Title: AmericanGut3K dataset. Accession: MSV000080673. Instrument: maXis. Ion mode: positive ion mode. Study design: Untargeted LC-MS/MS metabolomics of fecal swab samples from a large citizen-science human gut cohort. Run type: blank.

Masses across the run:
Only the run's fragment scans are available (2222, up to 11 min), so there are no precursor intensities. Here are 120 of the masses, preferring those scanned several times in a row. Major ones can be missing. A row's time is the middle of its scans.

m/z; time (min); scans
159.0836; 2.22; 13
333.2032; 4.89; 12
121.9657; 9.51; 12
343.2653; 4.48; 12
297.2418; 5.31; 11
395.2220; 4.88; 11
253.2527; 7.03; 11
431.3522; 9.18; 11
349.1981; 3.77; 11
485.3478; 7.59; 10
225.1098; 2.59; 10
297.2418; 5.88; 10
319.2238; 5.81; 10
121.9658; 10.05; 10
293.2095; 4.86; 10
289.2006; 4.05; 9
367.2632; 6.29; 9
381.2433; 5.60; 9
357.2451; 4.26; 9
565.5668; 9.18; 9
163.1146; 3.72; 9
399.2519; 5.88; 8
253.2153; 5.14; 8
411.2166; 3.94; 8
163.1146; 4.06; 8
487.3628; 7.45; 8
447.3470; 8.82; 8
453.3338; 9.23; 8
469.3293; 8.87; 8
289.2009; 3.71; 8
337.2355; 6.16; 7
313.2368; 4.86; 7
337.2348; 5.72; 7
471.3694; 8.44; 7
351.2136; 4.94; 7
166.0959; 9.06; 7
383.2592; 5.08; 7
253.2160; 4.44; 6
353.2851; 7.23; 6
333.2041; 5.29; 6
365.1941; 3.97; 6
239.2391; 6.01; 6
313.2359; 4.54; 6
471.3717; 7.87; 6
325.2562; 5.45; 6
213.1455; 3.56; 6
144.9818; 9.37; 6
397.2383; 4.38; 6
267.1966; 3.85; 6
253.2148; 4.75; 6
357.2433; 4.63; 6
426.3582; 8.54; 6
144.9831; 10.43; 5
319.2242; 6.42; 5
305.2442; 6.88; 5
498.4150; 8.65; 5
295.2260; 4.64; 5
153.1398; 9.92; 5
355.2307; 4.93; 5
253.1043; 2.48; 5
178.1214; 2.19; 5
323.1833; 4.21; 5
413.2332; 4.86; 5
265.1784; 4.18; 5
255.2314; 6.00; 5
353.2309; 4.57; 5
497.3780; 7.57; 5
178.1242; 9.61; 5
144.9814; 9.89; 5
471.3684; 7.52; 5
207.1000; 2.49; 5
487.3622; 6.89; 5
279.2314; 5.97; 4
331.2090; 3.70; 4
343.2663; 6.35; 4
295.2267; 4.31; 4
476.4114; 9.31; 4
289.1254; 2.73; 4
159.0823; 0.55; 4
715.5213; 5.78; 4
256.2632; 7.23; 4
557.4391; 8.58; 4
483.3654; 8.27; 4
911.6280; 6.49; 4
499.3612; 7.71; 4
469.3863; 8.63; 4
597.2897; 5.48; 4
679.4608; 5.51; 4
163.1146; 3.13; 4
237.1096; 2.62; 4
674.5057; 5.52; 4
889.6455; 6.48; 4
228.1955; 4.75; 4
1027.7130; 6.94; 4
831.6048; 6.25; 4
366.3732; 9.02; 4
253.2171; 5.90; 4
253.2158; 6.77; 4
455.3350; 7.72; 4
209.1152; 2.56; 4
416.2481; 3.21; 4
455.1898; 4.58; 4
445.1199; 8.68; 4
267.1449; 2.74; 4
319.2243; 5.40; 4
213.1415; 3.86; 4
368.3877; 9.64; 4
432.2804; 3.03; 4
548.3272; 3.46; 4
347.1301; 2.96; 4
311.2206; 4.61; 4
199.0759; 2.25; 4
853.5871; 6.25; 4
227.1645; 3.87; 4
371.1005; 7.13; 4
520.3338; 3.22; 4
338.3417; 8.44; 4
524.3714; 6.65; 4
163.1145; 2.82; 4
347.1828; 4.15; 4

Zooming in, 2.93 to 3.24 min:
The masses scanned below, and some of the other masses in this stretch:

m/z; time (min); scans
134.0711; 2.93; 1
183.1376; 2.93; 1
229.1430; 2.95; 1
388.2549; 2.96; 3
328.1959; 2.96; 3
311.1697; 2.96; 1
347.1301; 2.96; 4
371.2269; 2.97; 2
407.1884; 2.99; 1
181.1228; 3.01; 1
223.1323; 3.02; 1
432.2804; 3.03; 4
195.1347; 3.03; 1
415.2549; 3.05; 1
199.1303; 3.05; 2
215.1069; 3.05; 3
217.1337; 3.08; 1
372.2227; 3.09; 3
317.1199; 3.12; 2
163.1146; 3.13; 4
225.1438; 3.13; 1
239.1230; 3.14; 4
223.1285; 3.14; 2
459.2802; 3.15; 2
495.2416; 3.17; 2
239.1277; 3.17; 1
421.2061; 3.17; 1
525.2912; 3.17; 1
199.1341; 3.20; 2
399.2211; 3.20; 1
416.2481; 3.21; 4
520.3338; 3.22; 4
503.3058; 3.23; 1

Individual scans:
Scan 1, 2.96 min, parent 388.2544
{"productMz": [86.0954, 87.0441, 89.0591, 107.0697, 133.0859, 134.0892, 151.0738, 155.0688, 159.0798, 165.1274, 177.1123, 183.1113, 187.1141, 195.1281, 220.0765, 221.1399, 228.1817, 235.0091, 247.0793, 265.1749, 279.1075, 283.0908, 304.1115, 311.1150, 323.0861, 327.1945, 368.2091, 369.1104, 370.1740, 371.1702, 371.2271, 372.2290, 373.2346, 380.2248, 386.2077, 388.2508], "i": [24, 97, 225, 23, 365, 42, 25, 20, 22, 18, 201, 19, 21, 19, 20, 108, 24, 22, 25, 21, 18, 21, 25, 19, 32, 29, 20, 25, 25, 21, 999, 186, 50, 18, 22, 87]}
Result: [M+NH4]+ of C16H34O9; probably Octaethylene glycol, OCCOCCOCCOCCOCCOCCOCCOCCO or a near isomer. Confidence 0.89. Class: Organooxygen compounds.
Annotated peaks: 87.0441 C4H7O2+ | 89.0591 C4H9O2+ | 133.0859 C6H13O3+ | 177.1123 C8H17O4+ | 371.2271 C16H35O9+ | 388.2508 C16H38NO9+ (precursor)
Chance of each structure for C16H34O9 [M+NH4]+: Octaethylene glycol, OCCOCCOCCOCCOCCOCCOCCOCCO: 0.44 | not listed: 0.56

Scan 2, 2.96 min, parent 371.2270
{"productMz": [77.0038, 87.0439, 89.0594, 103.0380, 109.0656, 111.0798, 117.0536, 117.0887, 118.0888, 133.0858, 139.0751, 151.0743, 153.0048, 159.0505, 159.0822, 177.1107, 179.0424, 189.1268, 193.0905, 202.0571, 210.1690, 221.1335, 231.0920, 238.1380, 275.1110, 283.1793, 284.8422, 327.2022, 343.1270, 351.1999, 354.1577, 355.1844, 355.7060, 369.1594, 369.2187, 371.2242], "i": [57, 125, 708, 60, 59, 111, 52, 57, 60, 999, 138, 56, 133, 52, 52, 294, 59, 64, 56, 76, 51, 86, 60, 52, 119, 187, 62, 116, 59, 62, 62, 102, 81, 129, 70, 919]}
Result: Elutes with scan 1, and the two masses fit one molecule, C16H34O9, as [M+NH4]+ there and [M+H]+ here. So this ion is probably C16H35O9+.
Annotated peaks: 87.0439 C4H7O2+ | 89.0594 C4H9O2+ | 103.0380 C4H7O3+ | 109.0656 C7H9O+ | 111.0798 C7H11O+ | 117.0536 C5H9O3+ | 133.0858 C6H13O3+ | 139.0751 C8H11O2+ | 151.0743 C9H11O2+ | 177.1107 C8H17O4+ | 189.1268 C13H17O+ | 327.2022 C14H31O8+

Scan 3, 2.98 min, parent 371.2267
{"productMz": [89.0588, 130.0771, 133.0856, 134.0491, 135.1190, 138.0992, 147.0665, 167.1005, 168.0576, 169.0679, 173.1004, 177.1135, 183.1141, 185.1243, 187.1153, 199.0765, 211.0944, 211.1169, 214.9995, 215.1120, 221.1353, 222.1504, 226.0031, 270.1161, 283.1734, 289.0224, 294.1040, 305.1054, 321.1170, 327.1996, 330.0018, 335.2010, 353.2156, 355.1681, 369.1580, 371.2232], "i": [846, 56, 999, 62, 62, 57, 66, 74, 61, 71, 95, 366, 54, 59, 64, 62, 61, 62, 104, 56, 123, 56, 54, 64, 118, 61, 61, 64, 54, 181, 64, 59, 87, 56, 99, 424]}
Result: Comes out with scan 1, and the two masses fit one molecule, C16H34O9, as [M+NH4]+ there and [M+H]+ here. So this ion is probably C16H35O9+.
Annotated peaks: 89.0588 C4H9O2+ | 133.0856 C6H13O3+ | 211.1169 C8H19O6+ | 283.1734 C12H27O7+ | 327.1996 C14H31O8+ | 353.2156 C16H33O8+ | 371.2232 C16H35O9+ (precursor)

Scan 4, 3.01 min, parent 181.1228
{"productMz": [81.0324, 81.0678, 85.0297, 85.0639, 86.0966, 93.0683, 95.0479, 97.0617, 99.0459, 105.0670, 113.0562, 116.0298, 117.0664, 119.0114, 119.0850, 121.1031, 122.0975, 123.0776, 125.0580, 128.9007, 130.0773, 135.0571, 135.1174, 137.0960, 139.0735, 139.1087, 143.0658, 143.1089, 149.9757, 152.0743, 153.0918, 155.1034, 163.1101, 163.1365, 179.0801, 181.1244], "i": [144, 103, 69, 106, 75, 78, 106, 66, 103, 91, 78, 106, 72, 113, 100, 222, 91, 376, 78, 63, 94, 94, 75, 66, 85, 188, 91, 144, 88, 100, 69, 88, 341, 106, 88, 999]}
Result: Precursor loses C2H4 to 153.0918, CH2O2 to 135.1174. Small ions: 137.0960 C9H13O+, 135.1174 C10H15+, 119.0850 C9H11+, 86.0966 C5H12N+. Commonly read as 86.0966 (leucine or isoleucine immonium), though other structures fit.

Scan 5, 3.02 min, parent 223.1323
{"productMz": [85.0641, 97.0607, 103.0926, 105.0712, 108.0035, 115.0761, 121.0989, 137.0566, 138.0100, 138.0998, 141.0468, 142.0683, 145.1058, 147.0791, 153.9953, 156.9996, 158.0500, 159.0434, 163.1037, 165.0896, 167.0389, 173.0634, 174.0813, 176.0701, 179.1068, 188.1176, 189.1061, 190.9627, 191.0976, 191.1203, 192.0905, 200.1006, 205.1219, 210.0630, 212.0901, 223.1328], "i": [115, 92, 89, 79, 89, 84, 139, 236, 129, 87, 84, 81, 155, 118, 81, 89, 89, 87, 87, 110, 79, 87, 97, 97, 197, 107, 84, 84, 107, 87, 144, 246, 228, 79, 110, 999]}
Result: Ion formula probably C13H19O3+.

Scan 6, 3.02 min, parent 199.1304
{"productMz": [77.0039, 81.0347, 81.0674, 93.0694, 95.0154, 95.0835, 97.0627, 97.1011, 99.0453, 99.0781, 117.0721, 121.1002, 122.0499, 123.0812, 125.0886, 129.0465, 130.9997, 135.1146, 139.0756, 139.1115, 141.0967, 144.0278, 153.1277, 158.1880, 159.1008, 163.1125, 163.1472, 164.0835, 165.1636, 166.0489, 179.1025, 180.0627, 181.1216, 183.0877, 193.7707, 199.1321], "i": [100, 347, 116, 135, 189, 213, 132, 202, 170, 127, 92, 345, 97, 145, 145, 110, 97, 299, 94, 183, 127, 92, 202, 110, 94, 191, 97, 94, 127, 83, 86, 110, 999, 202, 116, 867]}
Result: Precursor loses CH2O2 + H2O to 135.1146. Small ions: 123.0812 C8H11O+, 121.1002 C9H13+.

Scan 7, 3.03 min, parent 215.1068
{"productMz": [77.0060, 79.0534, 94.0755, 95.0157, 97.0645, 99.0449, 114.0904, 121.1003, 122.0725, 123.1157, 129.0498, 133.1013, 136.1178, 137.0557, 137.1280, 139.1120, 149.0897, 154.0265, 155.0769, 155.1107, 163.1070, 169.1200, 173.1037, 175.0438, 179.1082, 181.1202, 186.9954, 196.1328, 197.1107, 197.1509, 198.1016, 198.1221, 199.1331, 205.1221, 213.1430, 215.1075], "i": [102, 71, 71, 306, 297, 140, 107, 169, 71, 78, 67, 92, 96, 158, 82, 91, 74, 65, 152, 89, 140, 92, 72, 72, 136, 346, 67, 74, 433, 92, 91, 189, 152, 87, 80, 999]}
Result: Small ions: 139.1120 C9H15O+, 133.1013 C10H13+, 121.1003 C9H13+, 99.0449 C5H7O2+, 79.0534 C6H7+.

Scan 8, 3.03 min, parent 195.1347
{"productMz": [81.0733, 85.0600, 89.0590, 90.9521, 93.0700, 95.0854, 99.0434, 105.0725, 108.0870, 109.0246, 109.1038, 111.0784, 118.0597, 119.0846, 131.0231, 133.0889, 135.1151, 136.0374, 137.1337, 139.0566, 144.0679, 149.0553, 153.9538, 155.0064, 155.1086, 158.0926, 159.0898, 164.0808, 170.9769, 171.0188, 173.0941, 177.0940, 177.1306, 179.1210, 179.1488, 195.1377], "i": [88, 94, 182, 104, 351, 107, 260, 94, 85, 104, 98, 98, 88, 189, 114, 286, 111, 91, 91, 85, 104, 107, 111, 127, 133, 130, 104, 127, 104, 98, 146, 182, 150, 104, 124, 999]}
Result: Small ions: 119.0846 C9H11+, 89.0590 C4H9O2+. Commonly read as 89.0590 (polyethylene glycol unit), though other structures fit.

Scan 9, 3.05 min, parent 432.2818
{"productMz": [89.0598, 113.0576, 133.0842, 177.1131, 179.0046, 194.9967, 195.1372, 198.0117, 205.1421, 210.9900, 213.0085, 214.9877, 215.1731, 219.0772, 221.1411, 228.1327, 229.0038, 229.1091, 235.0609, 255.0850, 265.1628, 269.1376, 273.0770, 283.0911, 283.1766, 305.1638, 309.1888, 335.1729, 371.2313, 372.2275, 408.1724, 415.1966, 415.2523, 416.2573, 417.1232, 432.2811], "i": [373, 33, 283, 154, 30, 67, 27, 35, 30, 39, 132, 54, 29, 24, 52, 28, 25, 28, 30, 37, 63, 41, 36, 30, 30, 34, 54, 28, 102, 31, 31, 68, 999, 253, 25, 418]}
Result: Ion formula probably C18H42NO10+. The call may need more than this one scan. Confidence 0.56.
Annotated peaks: 89.0598 C4H9O2+ | 415.2523 C18H39O10+ | 432.2811 C18H42NO10+ (precursor)
Chance of each structure for C18H38O10 [M+NH4]+: Nonaethylene glycol, OCCOCCOCCOCCOCCOCCOCCOCCOCCO: 0.41 | not listed: 0.59

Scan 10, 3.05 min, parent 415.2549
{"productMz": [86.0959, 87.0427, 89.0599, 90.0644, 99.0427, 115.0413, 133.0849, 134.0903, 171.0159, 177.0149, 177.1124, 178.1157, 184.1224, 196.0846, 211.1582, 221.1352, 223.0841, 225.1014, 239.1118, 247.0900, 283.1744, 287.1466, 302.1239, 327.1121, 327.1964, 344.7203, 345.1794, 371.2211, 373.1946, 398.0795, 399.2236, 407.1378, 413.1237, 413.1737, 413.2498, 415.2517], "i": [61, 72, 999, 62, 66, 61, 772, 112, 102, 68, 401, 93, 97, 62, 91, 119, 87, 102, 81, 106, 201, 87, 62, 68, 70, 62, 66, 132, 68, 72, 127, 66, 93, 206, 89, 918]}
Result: Likely Nonaethylene glycol, OCCOCCOCCOCCOCCOCCOCCOCCOCCO (C18H38O10, [M+H]+). Confidence 0.80. Class: Organooxygen compounds.
Annotated peaks: 89.0599 C4H9O2+ from *CCOCCO | 133.0849 C6H13O3+ from *CCOCCOCCO | 177.1124 C8H17O4+ from *CCOCCOCCOCCO | 239.1118 C9H19O7+ | 283.1744 C12H27O7+ from *OCCOCCOCCOCCOCCOCCO | 399.2236 C17H35O10+ | 415.2517 C18H39O10+ (precursor)
Chance of each structure for C18H38O10 [M+H]+: Nonaethylene glycol, OCCOCCOCCOCCOCCOCCOCCOCCOCCO: 0.80 | OCCOCCOCCOCC(COCCO)COCCOCCOCCO: 0.03 | not listed: 0.17

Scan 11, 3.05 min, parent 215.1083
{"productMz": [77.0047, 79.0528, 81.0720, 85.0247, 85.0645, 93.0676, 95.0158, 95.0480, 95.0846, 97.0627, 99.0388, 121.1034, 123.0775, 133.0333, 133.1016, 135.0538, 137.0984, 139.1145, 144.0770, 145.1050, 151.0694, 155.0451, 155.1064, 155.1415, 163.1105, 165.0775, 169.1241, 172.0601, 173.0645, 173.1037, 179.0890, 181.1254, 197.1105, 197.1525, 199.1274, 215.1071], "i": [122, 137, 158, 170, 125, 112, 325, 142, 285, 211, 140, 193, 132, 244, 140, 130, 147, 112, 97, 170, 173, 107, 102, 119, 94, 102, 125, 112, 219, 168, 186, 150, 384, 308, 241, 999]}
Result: Small ions: 133.1016 C10H13+, 95.0846 C7H11+.

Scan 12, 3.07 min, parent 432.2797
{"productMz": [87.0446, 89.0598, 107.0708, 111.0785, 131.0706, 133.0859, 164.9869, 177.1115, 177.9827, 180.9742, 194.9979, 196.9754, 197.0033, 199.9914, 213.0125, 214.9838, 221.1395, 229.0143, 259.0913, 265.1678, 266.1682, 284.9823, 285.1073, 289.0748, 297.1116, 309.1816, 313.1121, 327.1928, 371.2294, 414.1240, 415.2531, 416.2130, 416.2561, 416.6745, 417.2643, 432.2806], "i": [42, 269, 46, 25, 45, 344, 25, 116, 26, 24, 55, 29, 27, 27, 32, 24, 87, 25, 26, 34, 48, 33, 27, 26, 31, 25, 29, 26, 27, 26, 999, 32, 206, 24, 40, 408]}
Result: Appears at about the same time as scan 10, and the two masses fit one molecule, C18H38O10, as [M+H]+ there and [M+NH4]+ here. Likely Nonaethylene glycol, OCCOCCOCCOCCOCCOCCOCCOCCOCCO (C18H38O10, [M+NH4]+). Confidence 0.83.
Annotated peaks: 87.0446 C4H7O2+ | 89.0598 C4H9O2+ from *CCOCCO | 107.0708 C4H11O3+ from *OCCOCCO | 131.0706 C6H11O3+ | 133.0859 C6H13O3+ from *CCOCCOCCO | 177.1115 C8H17O4+ from *CCOCCOCCOCCO | 415.2531 C18H39O10+ | 432.2806 C18H42NO10+ (precursor)
Chance of each structure for C18H38O10 [M+NH4]+: Nonaethylene glycol, OCCOCCOCCOCCOCCOCCOCCOCCOCCO: 0.83 | not listed: 0.17

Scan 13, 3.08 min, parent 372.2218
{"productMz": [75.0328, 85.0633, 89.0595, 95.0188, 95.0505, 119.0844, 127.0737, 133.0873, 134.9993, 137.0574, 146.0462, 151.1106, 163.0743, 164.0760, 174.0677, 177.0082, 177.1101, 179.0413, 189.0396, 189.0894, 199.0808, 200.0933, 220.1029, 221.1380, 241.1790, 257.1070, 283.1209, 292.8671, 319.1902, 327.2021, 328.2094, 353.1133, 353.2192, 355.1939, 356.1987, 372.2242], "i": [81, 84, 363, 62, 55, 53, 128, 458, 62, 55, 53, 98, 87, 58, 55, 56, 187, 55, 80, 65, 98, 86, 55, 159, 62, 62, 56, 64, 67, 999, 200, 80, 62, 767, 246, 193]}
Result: The ion is C15H34NO9+. Confidence 0.97.
Annotated peaks: 89.0595 C4H9O2+ | 119.0844 C9H11+ | 151.1106 C10H15O+ | 163.0743 C10H11O2+ | 189.0396 C7H9O6+ | 189.0894 C12H13O2+ | 199.0808 C6H15O7+ | 221.1380 C10H21O5+ | 241.1790 C14H25O3+ | 327.2021 C14H31O8+ | 355.1939 C15H31O9+ | 372.2242 C15H34NO9+ (precursor)

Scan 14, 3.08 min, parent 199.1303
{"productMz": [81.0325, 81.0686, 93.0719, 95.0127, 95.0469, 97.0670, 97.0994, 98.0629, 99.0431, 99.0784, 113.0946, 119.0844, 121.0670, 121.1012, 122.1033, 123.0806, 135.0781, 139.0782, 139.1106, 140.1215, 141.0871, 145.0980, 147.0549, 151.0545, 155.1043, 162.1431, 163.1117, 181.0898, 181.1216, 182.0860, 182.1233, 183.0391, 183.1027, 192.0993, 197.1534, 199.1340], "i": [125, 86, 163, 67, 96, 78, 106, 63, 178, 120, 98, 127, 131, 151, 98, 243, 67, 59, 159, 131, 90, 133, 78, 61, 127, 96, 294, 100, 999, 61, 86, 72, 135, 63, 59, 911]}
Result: Precursor loses 3 H2O to 145.0980. Small ions: 123.0806 C8H11O+.

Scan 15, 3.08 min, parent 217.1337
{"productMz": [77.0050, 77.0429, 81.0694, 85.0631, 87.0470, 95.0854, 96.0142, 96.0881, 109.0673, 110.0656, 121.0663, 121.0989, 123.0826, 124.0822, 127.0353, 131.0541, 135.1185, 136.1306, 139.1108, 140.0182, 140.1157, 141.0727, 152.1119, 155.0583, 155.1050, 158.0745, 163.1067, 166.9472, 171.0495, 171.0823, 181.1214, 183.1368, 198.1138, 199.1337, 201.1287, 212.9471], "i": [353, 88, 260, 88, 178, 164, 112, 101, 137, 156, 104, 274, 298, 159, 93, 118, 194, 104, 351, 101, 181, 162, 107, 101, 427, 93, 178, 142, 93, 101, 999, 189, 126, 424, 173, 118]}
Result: Ion formula probably C13H17N2O+. A better scan would help confirm this. Much of the strong signal is not assigned to this ion.

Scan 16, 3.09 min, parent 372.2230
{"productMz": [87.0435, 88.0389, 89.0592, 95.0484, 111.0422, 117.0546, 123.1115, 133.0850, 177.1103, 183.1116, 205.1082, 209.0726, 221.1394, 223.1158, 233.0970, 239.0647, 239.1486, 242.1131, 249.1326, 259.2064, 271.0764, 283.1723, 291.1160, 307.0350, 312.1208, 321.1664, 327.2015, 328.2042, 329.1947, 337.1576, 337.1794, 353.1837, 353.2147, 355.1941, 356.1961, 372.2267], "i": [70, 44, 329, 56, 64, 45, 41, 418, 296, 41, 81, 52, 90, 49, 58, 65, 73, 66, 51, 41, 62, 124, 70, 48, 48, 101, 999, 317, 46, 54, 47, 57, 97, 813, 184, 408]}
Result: C15H34NO9+; most likely C15H30O9 as [M+NH4]+. No structure assigned. Confidence 0.93.
Annotated peaks: 87.0435 C4H7O2+ | 89.0592 C4H9O2+ | 95.0484 C6H7O+ | 117.0546 C5H9O3+ | 133.0850 C6H13O3+ | 223.1158 C9H19O6+ | 239.1486 C10H23O6+ | 327.2015 C14H31O8+ | 355.1941 C15H31O9+
Chance of each structure for C15H30O9 [M+NH4]+: O=C(O)CCOCCOCCOCCOCCOCCOCCO: 0.22 | O=COCCOCCOCCOCCOCCOCCOCCO (in silico): 0.14 | not listed: 0.64

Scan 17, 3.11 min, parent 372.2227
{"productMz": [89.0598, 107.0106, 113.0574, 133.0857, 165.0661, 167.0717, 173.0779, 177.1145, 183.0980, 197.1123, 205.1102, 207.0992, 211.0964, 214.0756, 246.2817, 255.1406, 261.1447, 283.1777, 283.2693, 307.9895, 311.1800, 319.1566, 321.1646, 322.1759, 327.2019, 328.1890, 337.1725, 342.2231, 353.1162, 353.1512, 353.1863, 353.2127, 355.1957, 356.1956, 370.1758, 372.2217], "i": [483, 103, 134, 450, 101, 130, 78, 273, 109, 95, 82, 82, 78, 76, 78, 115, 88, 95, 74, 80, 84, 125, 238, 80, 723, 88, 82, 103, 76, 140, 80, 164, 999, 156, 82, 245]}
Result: The ion is C15H34NO9+. A better scan would help confirm this. Confidence 0.95.
Annotated peaks: 89.0598 C4H9O2+ | 133.0857 C6H13O3+ | 167.0717 C12H9N+• | 177.1145 C11H15NO+• | 327.2019 C14H31O8+ | 355.1957 C15H31O9+ | 372.2217 C15H34NO9+ (precursor)

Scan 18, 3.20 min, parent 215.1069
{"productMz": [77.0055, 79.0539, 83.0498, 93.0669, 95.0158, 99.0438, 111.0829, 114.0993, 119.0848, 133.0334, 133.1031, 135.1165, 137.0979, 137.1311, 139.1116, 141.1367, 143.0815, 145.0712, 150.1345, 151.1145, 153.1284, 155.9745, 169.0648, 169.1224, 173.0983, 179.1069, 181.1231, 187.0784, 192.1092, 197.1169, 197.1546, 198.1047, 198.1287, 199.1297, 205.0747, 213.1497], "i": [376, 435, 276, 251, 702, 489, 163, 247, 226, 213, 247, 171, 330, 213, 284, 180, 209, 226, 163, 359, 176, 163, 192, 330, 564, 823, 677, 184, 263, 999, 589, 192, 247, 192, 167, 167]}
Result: Precursor loses C2H6O to 169.0648. Small ions: 135.1165 C10H15+, 119.0848 C9H11+, 83.0498 C5H7O+, 79.0539 C6H7+.

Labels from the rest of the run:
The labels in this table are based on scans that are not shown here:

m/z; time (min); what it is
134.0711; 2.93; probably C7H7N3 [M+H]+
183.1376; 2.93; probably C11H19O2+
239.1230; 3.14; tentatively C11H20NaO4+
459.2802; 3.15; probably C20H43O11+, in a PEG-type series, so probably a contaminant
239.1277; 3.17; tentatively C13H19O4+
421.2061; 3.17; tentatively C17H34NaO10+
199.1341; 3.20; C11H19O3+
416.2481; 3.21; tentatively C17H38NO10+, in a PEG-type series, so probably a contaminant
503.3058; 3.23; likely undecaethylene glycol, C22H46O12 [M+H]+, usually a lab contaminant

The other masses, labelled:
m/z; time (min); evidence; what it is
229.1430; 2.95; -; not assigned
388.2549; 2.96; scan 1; likely Octaethylene glycol or an isomer, C16H34O9 [M+NH4]+, usually a lab contaminant
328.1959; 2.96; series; likely a PEG-type polymer or detergent, one of a series 44.026 Da apart in neutral mass
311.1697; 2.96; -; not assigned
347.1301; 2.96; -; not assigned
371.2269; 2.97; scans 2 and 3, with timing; probably [M+H]+ of the molecule that gives 388.2549 (likely Octaethylene glycol or an isomer), usually a lab contaminant
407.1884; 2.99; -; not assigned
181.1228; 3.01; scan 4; not assigned
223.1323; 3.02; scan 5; tentatively C13H19O3+
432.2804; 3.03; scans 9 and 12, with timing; probably [M+NH4]+ of the molecule that gives 415.2549 (likely Nonaethylene glycol), usually a lab contaminant
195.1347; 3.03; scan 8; not assigned
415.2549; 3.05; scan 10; likely Nonaethylene glycol, C18H38O10 [M+H]+, usually a lab contaminant
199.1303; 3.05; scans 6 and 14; not assigned
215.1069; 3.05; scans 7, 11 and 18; not assigned
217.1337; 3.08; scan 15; tentatively C13H17N2O+ (the spectrum may be mixed)
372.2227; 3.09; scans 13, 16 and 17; probably C15H30O9 [M+NH4]+, in a PEG-type series, so probably a contaminant
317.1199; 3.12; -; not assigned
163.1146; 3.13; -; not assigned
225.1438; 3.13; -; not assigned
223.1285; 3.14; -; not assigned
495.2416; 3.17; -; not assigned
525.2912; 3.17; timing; probably [M+Na]+ of the molecule that gives 503.3058 (likely undecaethylene glycol), usually a lab contaminant
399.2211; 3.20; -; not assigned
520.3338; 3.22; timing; probably [M+NH4]+ of the molecule that gives 503.3058 (likely undecaethylene glycol), usually a lab contaminant

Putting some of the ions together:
- At 2.96 min, 2 masses probably come from one molecule, likely Octaethylene glycol or an isomer (C16H34O9), usually a lab contaminant: 388.2549 [M+NH4]+ and 371.2269 [M+H]+.
- At 3.05 min, 2 masses probably come from one molecule, likely Nonaethylene glycol (C18H38O10), usually a lab contaminant: 415.2549 [M+H]+ and 432.2804 [M+NH4]+.
- At 3.23 min, 3 masses probably come from one molecule, likely undecaethylene glycol (C22H46O12), usually a lab contaminant: 503.3058 [M+H]+, 525.2912 [M+Na]+ and 520.3338 [M+NH4]+.